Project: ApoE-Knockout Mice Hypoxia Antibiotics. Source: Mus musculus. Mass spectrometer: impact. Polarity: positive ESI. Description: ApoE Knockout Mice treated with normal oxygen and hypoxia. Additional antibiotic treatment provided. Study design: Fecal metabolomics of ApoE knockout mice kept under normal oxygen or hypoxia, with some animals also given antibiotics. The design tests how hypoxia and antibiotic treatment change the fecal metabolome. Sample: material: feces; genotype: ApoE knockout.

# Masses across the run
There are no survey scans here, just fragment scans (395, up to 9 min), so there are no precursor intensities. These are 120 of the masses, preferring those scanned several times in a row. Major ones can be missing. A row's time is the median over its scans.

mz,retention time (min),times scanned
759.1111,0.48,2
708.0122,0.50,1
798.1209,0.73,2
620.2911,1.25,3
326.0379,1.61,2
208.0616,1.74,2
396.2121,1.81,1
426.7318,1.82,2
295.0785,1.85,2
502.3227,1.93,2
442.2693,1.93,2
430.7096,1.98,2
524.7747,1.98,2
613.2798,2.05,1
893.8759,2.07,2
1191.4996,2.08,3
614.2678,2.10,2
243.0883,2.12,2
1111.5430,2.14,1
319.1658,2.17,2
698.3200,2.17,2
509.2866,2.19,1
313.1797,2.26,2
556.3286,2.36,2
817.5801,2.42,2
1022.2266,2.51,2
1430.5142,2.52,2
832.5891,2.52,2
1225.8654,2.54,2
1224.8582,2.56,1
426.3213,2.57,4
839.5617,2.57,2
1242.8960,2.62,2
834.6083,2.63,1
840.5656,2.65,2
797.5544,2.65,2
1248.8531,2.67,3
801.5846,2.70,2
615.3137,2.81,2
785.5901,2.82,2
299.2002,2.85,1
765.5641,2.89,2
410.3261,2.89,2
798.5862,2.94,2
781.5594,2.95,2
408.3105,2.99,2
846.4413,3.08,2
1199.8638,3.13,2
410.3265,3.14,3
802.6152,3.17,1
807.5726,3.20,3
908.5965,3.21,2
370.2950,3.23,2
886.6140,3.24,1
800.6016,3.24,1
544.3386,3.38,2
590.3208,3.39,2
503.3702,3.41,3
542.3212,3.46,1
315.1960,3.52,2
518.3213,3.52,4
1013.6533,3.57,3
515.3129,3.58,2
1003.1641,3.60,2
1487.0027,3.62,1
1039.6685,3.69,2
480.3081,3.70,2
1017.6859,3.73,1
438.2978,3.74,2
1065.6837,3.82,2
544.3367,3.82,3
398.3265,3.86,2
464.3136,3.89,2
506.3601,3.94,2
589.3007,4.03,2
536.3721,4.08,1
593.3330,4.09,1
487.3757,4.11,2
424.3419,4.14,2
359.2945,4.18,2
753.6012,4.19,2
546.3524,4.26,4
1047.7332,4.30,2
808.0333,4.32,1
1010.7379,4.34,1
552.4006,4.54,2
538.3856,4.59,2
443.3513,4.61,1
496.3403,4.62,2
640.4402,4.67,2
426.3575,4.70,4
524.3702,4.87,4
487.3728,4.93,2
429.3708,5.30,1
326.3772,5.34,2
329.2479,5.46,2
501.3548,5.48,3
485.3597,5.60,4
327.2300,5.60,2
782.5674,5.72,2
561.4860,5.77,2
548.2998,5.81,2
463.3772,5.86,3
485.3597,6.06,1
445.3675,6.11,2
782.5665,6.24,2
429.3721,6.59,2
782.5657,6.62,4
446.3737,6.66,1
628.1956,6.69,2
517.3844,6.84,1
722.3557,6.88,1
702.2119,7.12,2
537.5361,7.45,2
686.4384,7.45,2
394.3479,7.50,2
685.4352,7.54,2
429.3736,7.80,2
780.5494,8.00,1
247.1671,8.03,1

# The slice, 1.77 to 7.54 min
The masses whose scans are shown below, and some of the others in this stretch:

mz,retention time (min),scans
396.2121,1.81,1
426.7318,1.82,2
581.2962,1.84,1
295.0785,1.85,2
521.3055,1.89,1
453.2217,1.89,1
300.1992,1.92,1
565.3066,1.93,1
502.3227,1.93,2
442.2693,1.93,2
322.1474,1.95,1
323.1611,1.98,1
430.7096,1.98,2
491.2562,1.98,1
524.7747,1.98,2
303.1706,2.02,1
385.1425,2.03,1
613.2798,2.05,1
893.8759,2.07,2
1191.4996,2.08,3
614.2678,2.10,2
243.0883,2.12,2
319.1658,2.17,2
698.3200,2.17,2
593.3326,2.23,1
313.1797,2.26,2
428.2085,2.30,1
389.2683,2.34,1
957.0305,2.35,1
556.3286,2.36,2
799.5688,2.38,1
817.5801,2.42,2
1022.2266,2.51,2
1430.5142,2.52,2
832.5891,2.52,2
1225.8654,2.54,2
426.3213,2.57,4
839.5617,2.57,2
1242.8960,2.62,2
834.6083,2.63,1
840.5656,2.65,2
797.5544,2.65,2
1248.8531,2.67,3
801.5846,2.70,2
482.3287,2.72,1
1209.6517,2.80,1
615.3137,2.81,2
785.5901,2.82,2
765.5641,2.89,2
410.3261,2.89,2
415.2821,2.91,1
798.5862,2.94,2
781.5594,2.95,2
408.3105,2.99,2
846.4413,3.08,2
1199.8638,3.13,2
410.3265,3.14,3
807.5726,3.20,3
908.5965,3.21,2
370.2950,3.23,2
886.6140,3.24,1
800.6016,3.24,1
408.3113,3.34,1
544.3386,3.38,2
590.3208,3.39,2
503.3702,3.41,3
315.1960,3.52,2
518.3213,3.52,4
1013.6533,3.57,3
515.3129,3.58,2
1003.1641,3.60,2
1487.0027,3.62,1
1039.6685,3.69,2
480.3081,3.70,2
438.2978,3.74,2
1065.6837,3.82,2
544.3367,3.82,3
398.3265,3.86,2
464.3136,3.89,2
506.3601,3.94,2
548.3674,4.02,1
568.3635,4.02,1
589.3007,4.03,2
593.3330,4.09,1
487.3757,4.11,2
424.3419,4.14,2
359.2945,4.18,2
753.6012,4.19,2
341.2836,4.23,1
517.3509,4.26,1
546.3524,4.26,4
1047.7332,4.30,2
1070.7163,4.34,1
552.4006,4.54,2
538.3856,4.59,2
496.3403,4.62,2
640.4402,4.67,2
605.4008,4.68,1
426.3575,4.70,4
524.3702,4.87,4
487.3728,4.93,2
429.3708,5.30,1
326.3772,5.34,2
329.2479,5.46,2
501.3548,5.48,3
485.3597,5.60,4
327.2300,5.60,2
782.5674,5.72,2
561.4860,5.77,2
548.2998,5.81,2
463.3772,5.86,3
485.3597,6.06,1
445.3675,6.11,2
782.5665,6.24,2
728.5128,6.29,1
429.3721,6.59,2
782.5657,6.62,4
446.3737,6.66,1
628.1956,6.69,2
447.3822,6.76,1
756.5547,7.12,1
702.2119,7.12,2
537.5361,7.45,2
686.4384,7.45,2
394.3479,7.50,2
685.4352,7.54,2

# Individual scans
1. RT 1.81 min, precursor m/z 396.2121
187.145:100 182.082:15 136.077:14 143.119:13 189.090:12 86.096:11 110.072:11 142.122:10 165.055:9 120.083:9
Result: Ion formula probably C19H30N3O6+.
Possible structures for C19H29N3O6 [M+H]+ (probability):
Thr-Ile-Tyr, CCC(C)C(NC(=O)C(N)C(C)O)C(=O)NC(Cc1ccc(O)cc1)C(=O)O 0.21
Thr-Leu-Tyr, CC(C)CC(NC(=O)C(N)C(C)O)C(=O)NC(Cc1ccc(O)cc1)C(=O)O 0.15
other 0.64
Peak formulas, by exact mass:
187.145 = C9H19N2O2+
182.082 = C9H12NO3+
165.055 = C9H9O3+
143.119 = C7H15N2O+
142.122 = C8H16NO+
136.077 = C8H10NO+
120.083 = C8H10N+
110.072 = C5H8N3+
86.096 = C5H12N+

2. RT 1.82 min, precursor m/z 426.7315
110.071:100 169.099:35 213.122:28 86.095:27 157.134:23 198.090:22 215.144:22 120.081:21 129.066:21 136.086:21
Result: Small ions: 86.095 C5H12N+.

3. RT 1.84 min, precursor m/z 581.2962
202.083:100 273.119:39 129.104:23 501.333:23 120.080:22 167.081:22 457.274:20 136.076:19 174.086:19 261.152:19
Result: Unknown.

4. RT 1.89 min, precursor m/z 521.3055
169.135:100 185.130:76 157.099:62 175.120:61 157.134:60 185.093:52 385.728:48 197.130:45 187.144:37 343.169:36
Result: No confident match or formula.

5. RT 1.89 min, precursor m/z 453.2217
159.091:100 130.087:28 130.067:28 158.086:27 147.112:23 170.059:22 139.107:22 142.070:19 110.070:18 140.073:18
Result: Small ions: 147.112 C6H15N2O2+, 140.073 C7H10NO2+.

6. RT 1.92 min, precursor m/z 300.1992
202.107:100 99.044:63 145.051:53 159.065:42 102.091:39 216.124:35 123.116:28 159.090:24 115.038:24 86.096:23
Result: Ion formula probably C13H26N5O3+. The call may need more than this one scan.
Peak formulas, by exact mass:
216.124 = C11H14N5+
159.090 = C10H11N2+
159.065 = C8H7N4+
145.051 = C7H5N4+
123.116 = C9H15+
102.091 = C5H12NO+
99.044 = C5H7O2+
86.096 = C5H12N+

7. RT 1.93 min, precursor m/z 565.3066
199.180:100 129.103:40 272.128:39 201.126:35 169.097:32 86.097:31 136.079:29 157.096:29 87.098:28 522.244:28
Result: Small ions: 86.097 C5H12N+.

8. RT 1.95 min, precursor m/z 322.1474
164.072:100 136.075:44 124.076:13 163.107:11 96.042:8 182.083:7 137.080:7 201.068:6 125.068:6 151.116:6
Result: Ion formula probably C13H24NO8+. The call may need more than this one scan.
Peak formulas, by exact mass:
164.072 = C9H10NO2+
136.075 = C8H10NO+
124.076 = C7H10NO+

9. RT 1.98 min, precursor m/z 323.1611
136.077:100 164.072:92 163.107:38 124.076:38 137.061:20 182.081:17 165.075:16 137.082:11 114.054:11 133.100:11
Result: Likely formula C16H22N2O5 ([M+H]+, ion C16H23N2O5+). This scan alone may not settle the call.
Peak formulas, by exact mass:
182.081 = C9H12NO3+
164.072 = C9H10NO2+
163.107 = C6H15N2O3+
137.061 = C8H9O2+
136.077 = C8H10NO+
133.100 = C10H13+
124.076 = C7H10NO+
114.054 = C5H8NO2+

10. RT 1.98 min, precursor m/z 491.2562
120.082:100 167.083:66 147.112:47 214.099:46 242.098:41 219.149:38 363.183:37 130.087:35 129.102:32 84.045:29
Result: Small ions: 120.082 C8H10N+.

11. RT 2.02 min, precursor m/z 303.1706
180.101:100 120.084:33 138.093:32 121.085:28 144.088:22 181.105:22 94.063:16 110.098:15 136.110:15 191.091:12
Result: Likely formula C17H22N2O3 ([M+H]+, ion C17H23N2O3+). This scan alone may not settle the call.
Peak formulas, by exact mass:
180.101 = C10H14NO2+
138.093 = C8H12NO+
121.085 = C5H13O3+
110.098 = C7H12N+

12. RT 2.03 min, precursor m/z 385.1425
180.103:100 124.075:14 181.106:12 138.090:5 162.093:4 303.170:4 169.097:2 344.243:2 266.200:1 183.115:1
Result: Tentative formulas, best first: C17H25N2O6S+ 0.11.

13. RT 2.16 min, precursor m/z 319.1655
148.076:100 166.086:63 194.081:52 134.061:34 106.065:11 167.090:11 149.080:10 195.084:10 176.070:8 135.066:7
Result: Likely formula C17H22N2O4 ([M+H]+, ion C17H23N2O4+).
Peak formulas, by exact mass:
194.081 = C10H12NO3+
176.070 = C10H10NO2+
166.086 = C9H12NO2+
148.076 = C9H10NO+
134.061 = C8H8NO+
106.065 = C7H8N+

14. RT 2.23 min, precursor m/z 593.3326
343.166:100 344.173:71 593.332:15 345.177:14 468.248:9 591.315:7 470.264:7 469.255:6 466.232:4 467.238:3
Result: Likely formula C33H44N4O6 ([M+H]+, ion C33H45N4O6+). Class: Tetrapyrroles and derivatives.
Possible structures for C33H44N4O6 [M+H]+ (probability):
CCC1=C(C)C(=O)NC1CC1=NC(=Cc2[nH]c(CC3NC(=O)C(CC)C3C)c(C)c2CCC(=O)O)C(CCC(=O)O)=C1C (in silico) 0.12
CCC=C(C)C(Cc1[nH]c(C=C2N=C(CC3NC(=O)C(C)=C3CC)C(C)=C2CCC(=O)O)c(CCC(=O)O)c1C)NC=O 0.04
other 0.84
Peak formulas, by exact mass:
593.332 = C33H45N4O6+ precursor
470.264 = C26H36N3O5+
468.248 = C26H34N3O5+
343.166 = C19H23N2O4+

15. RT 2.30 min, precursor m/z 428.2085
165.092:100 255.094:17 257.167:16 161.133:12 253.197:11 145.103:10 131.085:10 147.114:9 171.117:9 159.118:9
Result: Ion formula probably C21H34NO6S+.
Possible structures for C21H33NO6S [M+H]+ (probability):
Cc1c(C)c2c(c(C)c1O)CCC(C)(CCCC(C)C(=O)NCCS(=O)(=O)O)O2 (in silico) 0.12
other 0.88
Peak formulas, by exact mass:
171.117 = C13H15+
165.092 = C10H13O2+
161.133 = C12H17+
159.118 = C12H15+
145.103 = C8H17S+
131.085 = C10H11+

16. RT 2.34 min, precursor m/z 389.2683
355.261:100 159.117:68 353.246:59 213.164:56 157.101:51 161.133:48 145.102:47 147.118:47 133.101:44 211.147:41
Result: Composition C24H37O4+; not identified further. Class: Steroids and steroid derivatives.
Peak formulas, by exact mass:
353.246 = C24H33O2+
213.164 = C16H21+
211.147 = C16H19+
161.133 = C12H17+
159.117 = C12H15+
157.101 = C12H13+
147.118 = C11H15+
145.102 = C11H13+
133.101 = C10H13+

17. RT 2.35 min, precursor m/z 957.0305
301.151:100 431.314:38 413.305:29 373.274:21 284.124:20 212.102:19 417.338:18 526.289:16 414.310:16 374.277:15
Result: Not annotated.

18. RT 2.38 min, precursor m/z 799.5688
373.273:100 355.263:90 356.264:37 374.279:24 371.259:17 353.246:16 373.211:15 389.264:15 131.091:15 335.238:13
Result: Ion formula probably C48H79O9+. Another ion of the same compound would help confirm this.
Peak formulas, by exact mass:
373.273 = C24H37O3+
371.259 = C24H35O3+
355.263 = C24H35O2+
353.246 = C24H33O2+
335.238 = C24H31O+

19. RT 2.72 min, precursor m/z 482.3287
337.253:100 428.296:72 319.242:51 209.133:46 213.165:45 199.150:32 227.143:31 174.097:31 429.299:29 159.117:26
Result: [M+H]+ of C27H47NO4S; best candidate, uncertain: CSCCNC(=O)CCC(C)C1CCC2C3C(O)CC4CC(O)CCC4(C)C3CC(O)C12C. Class: Steroids and steroid derivatives.
Possible structures for C27H47NO4S [M+H]+ (probability):
CSCCNC(=O)CCC(C)C1CCC2C3C(O)CC4CC(O)CCC4(C)C3CC(O)C12C 0.50
CSCCNC(=O)CCC(C)C1CCC2C3C(O)C(O)C4CC(O)CCC4(C)C3CCC12C 0.09
other 0.41
Peak formulas, by exact mass:
337.253 = C24H33O+
319.242 = C24H31+
227.143 = C16H19O+
213.165 = C16H21+
209.133 = C16H17+
199.150 = C15H19+
174.097 = C8H16NOS+
159.117 = C12H15+

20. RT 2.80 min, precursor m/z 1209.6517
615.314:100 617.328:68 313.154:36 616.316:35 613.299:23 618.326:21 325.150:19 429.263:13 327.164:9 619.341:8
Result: Ion formula probably C66H88N8NaO12+. What was isolated is the M+2 isotope of that ion.

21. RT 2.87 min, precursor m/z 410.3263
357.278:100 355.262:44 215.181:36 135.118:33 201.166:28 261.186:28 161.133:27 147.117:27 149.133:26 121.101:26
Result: Level 3: C24H40O4 | [M+NH4]+ | Deoxycholic acid or isomer | CC(CCC(=O)O)C1CCC2C3CCC4CC(O)CCC4(C)C3CC(O)C12C Ambiguous: ChenoDeoxyCholic acid (CC(CCC(=O)O)C1CCC2C3C(O)CC4CC(O)CCC4(C)C3CCC12C) fits too. Compound class: Lipids and lipid-like molecules / Steroids and steroid derivatives.
Peak formulas, by exact mass:
357.278 = C24H37O2+
215.181 = C16H23+
201.166 = C15H21+
161.133 = C12H17+
149.133 = C11H17+
147.117 = C11H15+
135.118 = C10H15+
121.101 = C9H13+

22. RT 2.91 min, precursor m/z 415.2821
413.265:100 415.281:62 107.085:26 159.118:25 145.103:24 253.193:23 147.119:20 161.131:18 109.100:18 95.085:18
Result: Elutes with scan 21, and the two masses fit one molecule, C24H40O4, as [M+NH4]+ there and [M+Na]+ here. So this ion is probably C24H40NaO4+.
Peak formulas, by exact mass:
415.281 = C24H40NaO4+ precursor
159.118 = C12H15+
147.119 = C11H15+
145.103 = C11H13+

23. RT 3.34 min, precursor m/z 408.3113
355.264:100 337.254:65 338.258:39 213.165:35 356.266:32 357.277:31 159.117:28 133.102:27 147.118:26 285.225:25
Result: Tentatively 7alpha-hydroxy-3-oxo-5beta-cholan-24-oate, CC(CCC(=O)O)C1CCC2C3C(O)CC4CC(=O)CCC4(C)C3CCC12C or a related isomer (C24H38O4, [M+NH4]+). Class: Steroids and steroid derivatives.
Possible structures for C24H38O4 [M+NH4]+ (probability):
7alpha-hydroxy-3-oxo-5beta-cholan-24-oate, CC(CCC(=O)O)C1CCC2C3C(O)CC4CC(=O)CCC4(C)C3CCC12C 0.40
12alpha-hydroxy-3-oxo-5beta-cholan-24-oate, CC(CCC(=O)O)C1CCC2C3CCC4CC(=O)CCC4(C)C3CC(O)C12C 0.24
3beta-Hydroxy-11-oxo-5beta-cholan-24-oic Acid, CC(CCC(=O)O)C1CCC2C3CCC4CC(O)CCC4(C)C3C(=O)CC12C 0.06
CC(CCC(=O)O)C1CCC2C3CC(=O)C4CC(O)CCC4(C)C3CCC12C 0.05
other 0.25
Peak formulas, by exact mass:
355.264 = C24H35O2+
337.254 = C24H33O+
213.165 = C16H21+
159.117 = C12H15+
147.118 = C11H15+
133.102 = C10H13+

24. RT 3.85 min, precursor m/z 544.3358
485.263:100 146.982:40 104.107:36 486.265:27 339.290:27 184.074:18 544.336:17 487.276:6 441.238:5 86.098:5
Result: Likely formula C26H52NO7P ([M+Na]+, ion C26H52NNaO7P+). Class: Glycerophospholipids.
Peak formulas, by exact mass:
544.336 = C26H52NNaO7P+ precursor
487.276 = C23H45NaO7P+
485.263 = C23H43NaO7P+
441.238 = C21H39NaO6P+
146.982 = C2H5NaO4P+
104.107 = C5H14NO+
86.098 = C5H12N+

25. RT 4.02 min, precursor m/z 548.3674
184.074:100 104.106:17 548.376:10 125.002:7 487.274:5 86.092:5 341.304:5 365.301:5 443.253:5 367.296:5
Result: A weak lead: LPC 20:2, C28H54NO7P, [M+H]+.
Peak formulas, by exact mass:
548.376 = C28H55NO7P+ precursor
367.296 = C19H44O4P+
341.304 = C21H41O3+
104.106 = C5H14NO+

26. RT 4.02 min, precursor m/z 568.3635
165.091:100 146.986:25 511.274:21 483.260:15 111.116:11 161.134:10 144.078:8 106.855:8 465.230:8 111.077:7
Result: Ion formula probably C31H54NO6S+. This scan alone may not settle the call.
Peak formulas, by exact mass:
165.091 = C10H13O2+
161.134 = C12H17+
111.116 = C8H15+

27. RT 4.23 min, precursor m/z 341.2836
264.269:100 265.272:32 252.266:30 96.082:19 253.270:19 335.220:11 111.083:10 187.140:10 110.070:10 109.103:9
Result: Ion formula probably C24H37O+. Another ion of the same compound would help confirm this. Much of the strong signal is not assigned to this ion.

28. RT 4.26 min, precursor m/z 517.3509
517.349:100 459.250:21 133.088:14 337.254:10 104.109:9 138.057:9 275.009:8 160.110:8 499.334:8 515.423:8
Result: Unassigned.

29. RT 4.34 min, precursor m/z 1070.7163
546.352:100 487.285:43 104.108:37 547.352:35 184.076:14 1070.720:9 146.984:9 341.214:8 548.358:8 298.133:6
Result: Composition C52H108N2NaO14P2+; not identified further. What was isolated is the M+1 isotope of that ion.

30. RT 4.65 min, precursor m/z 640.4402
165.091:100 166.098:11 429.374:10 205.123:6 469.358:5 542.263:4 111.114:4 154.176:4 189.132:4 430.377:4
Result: Likely formula C35H58O9 ([M+NH4]+, ion C35H62NO9+). This scan alone may not settle the call.
Peak formulas, by exact mass:
469.358 = C27H49O6+
429.374 = C29H49O2+
205.123 = C13H17O2+
165.091 = C10H13O2+

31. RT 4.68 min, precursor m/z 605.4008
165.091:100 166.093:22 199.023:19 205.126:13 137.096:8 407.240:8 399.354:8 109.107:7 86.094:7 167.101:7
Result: Composition C35H57O8+; not identified further. This scan alone may not settle the call.
Peak formulas, by exact mass:
407.240 = C23H35O6+
199.023 = C8H7O6+
165.091 = C10H13O2+
137.096 = C9H13O+

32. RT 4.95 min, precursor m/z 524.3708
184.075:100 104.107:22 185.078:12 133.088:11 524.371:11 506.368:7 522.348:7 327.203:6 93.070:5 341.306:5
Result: [M+H]+ of LPC 18:0, C26H54NO7P (rule-based lipid annotation).
Peak formulas, by exact mass:
524.371 = C26H55NO7P+ precursor
506.368 = C26H53NO6P+
341.306 = C21H41O3+
104.107 = C5H14NO+
93.070 = C7H9+

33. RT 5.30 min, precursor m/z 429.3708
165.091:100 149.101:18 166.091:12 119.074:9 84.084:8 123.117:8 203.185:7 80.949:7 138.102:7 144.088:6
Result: Composition C29H49O2+; not identified further. This scan alone may not settle the call.
Peak formulas, by exact mass:
165.091 = C10H13O2+
123.117 = C9H15+

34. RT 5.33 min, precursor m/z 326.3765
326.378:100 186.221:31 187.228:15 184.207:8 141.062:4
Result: [M]+ of C22H48N: Didecyl-dimethylammonium, CCCCCCCCCC[N+](C)(C)CCCCCCCCCC, or an isomer much like it. Class: Organonitrogen compounds.
Peak formulas, by exact mass:
326.378 = C22H48N+ precursor
186.221 = C12H28N+
184.207 = C12H26N+

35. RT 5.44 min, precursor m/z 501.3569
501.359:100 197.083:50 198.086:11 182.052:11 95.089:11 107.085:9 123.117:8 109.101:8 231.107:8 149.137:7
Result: Ion formula probably C31H49O5+. This scan alone may not settle the call.

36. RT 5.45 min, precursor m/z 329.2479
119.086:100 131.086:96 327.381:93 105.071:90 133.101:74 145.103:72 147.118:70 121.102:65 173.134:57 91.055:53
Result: Composition C22H33O2+; not identified further.
Peak formulas, by exact mass:
173.134 = C13H17+
147.118 = C11H15+
145.103 = C11H13+
133.101 = C10H13+
131.086 = C10H11+
121.102 = C9H13+
119.086 = C9H11+
105.071 = C8H9+
91.055 = C7H7+

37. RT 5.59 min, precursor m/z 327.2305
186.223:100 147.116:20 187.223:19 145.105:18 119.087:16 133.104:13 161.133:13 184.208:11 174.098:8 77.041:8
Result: Ion formula probably C20H32NaO2+. This scan alone may not settle the call.

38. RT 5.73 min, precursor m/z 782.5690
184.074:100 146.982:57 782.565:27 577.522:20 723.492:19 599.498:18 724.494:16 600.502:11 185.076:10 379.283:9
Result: Composition C42H82NNaO8P+; not identified further. Class: Glycerophospholipids.
Peak formulas, by exact mass:
782.565 = C42H82NNaO8P+ precursor
724.494 = C38H72NNaO8P+
723.492 = C39H73NaO8P+
146.982 = C2H5NaO4P+

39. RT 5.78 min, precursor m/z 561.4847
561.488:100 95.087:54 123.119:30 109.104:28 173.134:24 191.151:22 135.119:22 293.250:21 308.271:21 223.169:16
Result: Composition C36H65O4+; not identified further. This scan alone may not settle the call.
Peak formulas, by exact mass:
561.488 = C36H65O4+ precursor
293.250 = C19H33O2+
223.169 = C14H23O2+
173.134 = C13H17+
135.119 = C10H15+
123.119 = C9H15+
95.087 = C7H11+

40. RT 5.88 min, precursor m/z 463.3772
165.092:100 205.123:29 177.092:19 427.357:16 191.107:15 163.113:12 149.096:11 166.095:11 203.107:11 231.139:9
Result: Likely formula C29H50O4 ([M+H]+, ion C29H51O4+). Class: Prenol lipids.
Possible structures for C29H50O4 [M+H]+ (probability):
Cc1c(C)c2c(c(C)c1O)CCC(C)(CCCC(C)CCCC(C)(O)CCCC(C)(C)O)O2 0.22
Cc1c(C)c2c(c(C)c1O)CCC(C)(CCCC(C)CC(O)CC(C)CCCC(C)(C)O)O2 0.05
CC1=C(C)C(=O)C(CCC(C)(O)CCCC(C)CCCC(C)CCCC(C)CO)=C(C)C1=O 0.04
other 0.69
Peak formulas, by exact mass:
427.357 = C29H47O2+
231.139 = C15H19O2+
205.123 = C13H17O2+
203.107 = C13H15O2+
191.107 = C12H15O2+
177.092 = C11H13O2+
165.092 = C10H13O2+
163.113 = C11H15O+
149.096 = C10H13O+

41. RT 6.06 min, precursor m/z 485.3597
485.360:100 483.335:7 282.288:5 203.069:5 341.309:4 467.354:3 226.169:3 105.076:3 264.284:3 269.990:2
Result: Composition C29H50NaO4+; not identified further. Another ion of the same compound would help confirm this.

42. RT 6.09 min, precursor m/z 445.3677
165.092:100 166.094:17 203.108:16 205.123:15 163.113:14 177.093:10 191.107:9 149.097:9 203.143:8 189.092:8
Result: Composition C29H49O3+; not identified further. Class: Prenol lipids.
Peak formulas, by exact mass:
205.123 = C13H17O2+
203.143 = C14H19O+
203.108 = C13H15O2+
191.107 = C12H15O2+
189.092 = C12H13O2+
177.093 = C11H13O2+
165.092 = C10H13O2+
163.113 = C11H15O+
149.097 = C10H13O+

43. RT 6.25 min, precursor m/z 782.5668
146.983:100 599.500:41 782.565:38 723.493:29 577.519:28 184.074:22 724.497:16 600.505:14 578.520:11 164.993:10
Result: Likely formula C42H82NO8P ([M+Na]+, ion C42H82NNaO8P+). Class: Glycerophospholipids.
Peak formulas, by exact mass:
782.565 = C42H82NNaO8P+ precursor
724.497 = C38H72NNaO8P+
723.493 = C39H73NaO8P+
164.993 = C2H7NaO5P+
146.983 = C2H5NaO4P+

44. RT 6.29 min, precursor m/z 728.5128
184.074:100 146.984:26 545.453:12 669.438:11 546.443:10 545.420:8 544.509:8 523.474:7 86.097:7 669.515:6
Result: Ion formula probably C38H76NNaO8P+. Class: Glycerophospholipids. This scan alone may not settle the call.
Peak formulas, by exact mass:
86.097 = C5H12N+

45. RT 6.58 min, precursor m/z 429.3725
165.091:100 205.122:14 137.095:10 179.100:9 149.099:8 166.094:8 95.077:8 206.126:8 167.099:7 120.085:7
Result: Composition C29H49O2+; not identified further.
Peak formulas, by exact mass:
205.122 = C13H17O2+
165.091 = C10H13O2+
137.095 = C9H13O+

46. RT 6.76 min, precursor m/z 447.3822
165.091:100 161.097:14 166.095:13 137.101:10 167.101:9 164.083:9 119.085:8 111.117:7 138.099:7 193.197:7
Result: Likely formula C29H50O3 ([M+H]+, ion C29H51O3+). Class: Prenol lipids.
Possible structures for C29H50O3 [M+H]+ (probability):
Cc1c(C)c2c(c(C)c1O)CCC(C)(CCCC(C)CC(O)CC(C)CCCC(C)C)O2 0.18
13-hydroxy-alpha-tocopherol, Cc1c(C)c2c(c(C)c1O)CCC(C)(CCCC(C)CCCC(C)CCCC(C)CO)O2 0.07
Cc1c(C)c2c(c(C)c1O)CCC(C)(CCCC(C)CCCC(C)CCC(O)C(C)C)O2 0.07
Cc1c(C)c2c(c(C)c1O)CCC(C)(COCCC(C)CCCC(C)CCCC(C)C)O2 0.05
Cc1c(C)c2c(c(C)c1O)CCC(C)(CCCC(C)CCCC(C)CCCC(C)(C)O)O2 0.05
other 0.58
Peak formulas, by exact mass:
193.197 = C14H25+
165.091 = C10H13O2+
161.097 = C11H13O+
119.085 = C9H11+
111.117 = C8H15+

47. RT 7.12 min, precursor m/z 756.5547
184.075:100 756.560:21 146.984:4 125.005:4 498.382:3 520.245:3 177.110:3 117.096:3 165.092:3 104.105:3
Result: Likely formula C42H78NO8P ([M+H]+, ion C42H79NO8P+). Class: Glycerophospholipids.
Peak formulas, by exact mass:
756.560 = C42H79NO8P+ precursor
146.984 = C4H4O4P+

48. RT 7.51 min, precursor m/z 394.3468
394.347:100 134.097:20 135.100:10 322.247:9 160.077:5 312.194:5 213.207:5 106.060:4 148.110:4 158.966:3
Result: Composition C28H44N+; not identified further. This scan alone may not settle the call.

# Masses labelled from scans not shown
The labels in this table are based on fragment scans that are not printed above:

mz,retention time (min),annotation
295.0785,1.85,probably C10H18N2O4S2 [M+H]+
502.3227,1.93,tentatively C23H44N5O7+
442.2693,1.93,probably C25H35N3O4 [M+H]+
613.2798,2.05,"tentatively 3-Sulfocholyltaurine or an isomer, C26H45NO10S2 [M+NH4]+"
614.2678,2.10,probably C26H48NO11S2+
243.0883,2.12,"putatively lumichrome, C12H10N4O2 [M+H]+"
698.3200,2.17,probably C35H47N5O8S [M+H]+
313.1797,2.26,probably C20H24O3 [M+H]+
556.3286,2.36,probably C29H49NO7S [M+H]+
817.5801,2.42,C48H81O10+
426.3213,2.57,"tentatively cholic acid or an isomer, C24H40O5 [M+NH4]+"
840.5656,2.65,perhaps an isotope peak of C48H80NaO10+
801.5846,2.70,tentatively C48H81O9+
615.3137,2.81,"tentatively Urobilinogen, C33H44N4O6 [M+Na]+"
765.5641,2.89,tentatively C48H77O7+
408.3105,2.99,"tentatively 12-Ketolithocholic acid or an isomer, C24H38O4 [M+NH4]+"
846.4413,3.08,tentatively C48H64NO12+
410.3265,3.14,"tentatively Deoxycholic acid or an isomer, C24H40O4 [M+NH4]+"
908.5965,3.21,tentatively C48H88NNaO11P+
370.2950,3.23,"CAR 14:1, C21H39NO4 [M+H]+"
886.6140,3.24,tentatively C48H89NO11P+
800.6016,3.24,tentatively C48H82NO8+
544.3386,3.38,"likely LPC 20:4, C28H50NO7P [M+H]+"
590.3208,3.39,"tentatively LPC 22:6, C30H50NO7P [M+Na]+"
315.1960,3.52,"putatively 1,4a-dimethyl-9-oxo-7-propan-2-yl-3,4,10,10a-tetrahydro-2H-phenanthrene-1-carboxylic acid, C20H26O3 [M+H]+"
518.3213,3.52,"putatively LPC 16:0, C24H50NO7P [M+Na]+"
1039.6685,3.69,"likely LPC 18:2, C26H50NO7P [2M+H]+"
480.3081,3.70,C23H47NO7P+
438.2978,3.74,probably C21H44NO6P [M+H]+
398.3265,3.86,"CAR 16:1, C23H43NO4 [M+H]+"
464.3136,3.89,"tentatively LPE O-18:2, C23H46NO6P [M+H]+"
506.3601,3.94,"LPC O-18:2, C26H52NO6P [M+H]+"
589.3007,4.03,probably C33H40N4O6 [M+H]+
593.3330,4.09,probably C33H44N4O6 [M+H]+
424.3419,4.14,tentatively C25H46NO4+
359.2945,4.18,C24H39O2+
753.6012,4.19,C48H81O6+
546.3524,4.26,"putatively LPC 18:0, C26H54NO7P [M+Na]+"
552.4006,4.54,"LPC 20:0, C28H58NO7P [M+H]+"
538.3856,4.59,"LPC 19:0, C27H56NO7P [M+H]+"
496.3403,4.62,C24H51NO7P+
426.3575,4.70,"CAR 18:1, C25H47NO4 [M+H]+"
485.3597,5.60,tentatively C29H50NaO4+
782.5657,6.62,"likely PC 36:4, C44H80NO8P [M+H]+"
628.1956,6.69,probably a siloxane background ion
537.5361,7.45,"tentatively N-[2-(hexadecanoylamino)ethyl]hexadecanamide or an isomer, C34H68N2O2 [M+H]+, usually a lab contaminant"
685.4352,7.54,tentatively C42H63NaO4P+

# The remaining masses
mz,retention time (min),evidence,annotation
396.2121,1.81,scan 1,tentatively C19H30N3O6+
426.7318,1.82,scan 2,unknown
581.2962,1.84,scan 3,unknown
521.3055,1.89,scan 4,unknown
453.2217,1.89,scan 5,unknown
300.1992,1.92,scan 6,tentatively C13H26N5O3+
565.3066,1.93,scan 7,unknown
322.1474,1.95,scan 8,tentatively C13H24NO8+
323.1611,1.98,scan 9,probably C16H22N2O5 [M+H]+
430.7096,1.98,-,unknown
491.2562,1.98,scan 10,unknown
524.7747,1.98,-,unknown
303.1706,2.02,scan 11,probably C17H22N2O3 [M+H]+
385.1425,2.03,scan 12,unknown
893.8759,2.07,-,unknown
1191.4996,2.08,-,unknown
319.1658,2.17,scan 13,probably C17H22N2O4 [M+H]+
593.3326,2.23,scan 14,probably C33H44N4O6 [M+H]+
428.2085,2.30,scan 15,tentatively C21H34NO6S+
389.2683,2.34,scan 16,C24H37O4+
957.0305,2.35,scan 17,unknown
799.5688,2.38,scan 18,tentatively C48H79O9+
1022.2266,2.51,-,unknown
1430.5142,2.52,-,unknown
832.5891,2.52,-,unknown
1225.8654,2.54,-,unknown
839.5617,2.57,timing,probably [2M+Na]+ of the molecule that gives 426.3213 (tentatively cholic acid or an isomer)
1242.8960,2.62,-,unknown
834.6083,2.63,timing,probably [2M+NH4]+ of the molecule that gives 426.3213 (tentatively cholic acid or an isomer)
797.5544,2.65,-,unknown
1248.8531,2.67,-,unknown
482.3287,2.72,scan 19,"tentatively CSCCNC(=O)CCC(C)C1CCC2C3C(O)CC4CC(O)CCC4(C)C3CC(O)C12C, C27H47NO4S [M+H]+"
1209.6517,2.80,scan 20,perhaps an isotope peak of C66H88N8NaO12+
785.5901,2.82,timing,probably [2M+H]+ of the molecule that gives 410.3261 (tentatively Deoxycholic acid or an isomer)
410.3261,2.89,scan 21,"tentatively Deoxycholic acid or an isomer, C24H40O4 [M+NH4]+"
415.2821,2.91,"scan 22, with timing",probably [M+Na]+ of the molecule that gives 410.3261 (tentatively Deoxycholic acid or an isomer)
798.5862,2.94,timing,probably [2M+NH4]+ of the molecule that gives 408.3105 (tentatively 12-Ketolithocholic acid or an isomer)
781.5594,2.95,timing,probably [2M+H]+ of the molecule that gives 408.3105 (tentatively 12-Ketolithocholic acid or an isomer)
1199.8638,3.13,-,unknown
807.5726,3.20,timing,probably [2M+Na]+ of the molecule that gives 410.3265 (tentatively Deoxycholic acid or an isomer)
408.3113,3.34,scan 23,"tentatively 7alpha-hydroxy-3-oxo-5beta-cholan-24-oate or an isomer, C24H38O4 [M+NH4]+"
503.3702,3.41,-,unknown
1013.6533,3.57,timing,probably [2M+Na]+ of the molecule that gives 518.3213 (putatively LPC 16:0)
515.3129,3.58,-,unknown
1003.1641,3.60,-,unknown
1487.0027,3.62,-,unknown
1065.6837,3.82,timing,probably [2M+Na]+ of the molecule that gives 544.3367 (C26H52NO7P)
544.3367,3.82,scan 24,probably C26H52NO7P [M+Na]+
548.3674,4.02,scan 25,"tentatively LPC 20:2, C28H54NO7P [M+H]+"
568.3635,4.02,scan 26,tentatively C31H54NO6S+
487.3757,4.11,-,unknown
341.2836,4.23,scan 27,tentatively C24H37O+ (the spectrum may be mixed)
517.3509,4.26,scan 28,unknown
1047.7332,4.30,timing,probably [2M+H]+ of the molecule that gives 546.3524 (putatively LPC 18:0)
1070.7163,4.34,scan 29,perhaps an isotope peak of C52H108N2NaO14P2+
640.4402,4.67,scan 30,probably C35H58O9 [M+NH4]+
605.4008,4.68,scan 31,probably C35H57O8+
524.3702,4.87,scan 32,"LPC 18:0, C26H54NO7P [M+H]+"
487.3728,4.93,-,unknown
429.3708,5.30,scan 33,probably C29H49O2+
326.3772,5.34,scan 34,"Didecyl-dimethylammonium or an isomer, C22H48N [M]+, usually a lab contaminant"
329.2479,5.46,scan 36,C22H33O2+
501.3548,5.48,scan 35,tentatively C31H49O5+
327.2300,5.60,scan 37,tentatively C20H32NaO2+
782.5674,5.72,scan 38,C42H82NNaO8P+
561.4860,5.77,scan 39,probably C36H65O4+
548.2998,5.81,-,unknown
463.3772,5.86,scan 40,probably C29H50O4 [M+H]+
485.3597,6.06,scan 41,probably C29H50NaO4+
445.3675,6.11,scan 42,C29H49O3+
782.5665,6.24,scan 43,probably C42H82NO8P [M+Na]+
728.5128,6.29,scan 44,tentatively C38H76NNaO8P+
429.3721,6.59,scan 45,C29H49O2+
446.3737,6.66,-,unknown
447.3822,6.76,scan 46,probably C29H50O3 [M+H]+
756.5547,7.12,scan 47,probably C42H78NO8P [M+H]+
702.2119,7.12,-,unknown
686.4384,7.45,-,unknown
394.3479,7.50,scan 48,probably C28H44N+

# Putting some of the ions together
- At 2.57 min, 3 masses probably come from one molecule, tentatively cholic acid or an isomer (C24H40O5): 426.3213 [M+NH4]+, 839.5617 [2M+Na]+ and 834.6083 [2M+NH4]+.
- At 2.89 min, 3 masses probably come from one molecule, tentatively Deoxycholic acid or an isomer (C24H40O4): 410.3261 [M+NH4]+, 415.2821 [M+Na]+ and 785.5901 [2M+H]+.
- At 2.99 min, 3 masses probably come from one molecule, tentatively 12-Ketolithocholic acid or an isomer (C24H38O4): 408.3105 [M+NH4]+, 781.5594 [2M+H]+ and 798.5862 [2M+NH4]+.
- At 3.14 min, 2 masses probably come from one molecule, tentatively Deoxycholic acid or an isomer (C24H40O4): 410.3265 [M+NH4]+ and 807.5726 [2M+Na]+.
- At 3.52 min, 2 masses probably come from one molecule, putatively LPC 16:0 (C24H50NO7P): 518.3213 [M+Na]+ and 1013.6533 [2M+Na]+.
- At 3.82 min, 2 masses probably come from one molecule, C26H52NO7P: 544.3367 [M+Na]+ and 1065.6837 [2M+Na]+.
- At 4.26 min, 2 masses probably come from one molecule, putatively LPC 18:0 (C26H54NO7P): 546.3524 [M+Na]+ and 1047.7332 [2M+H]+.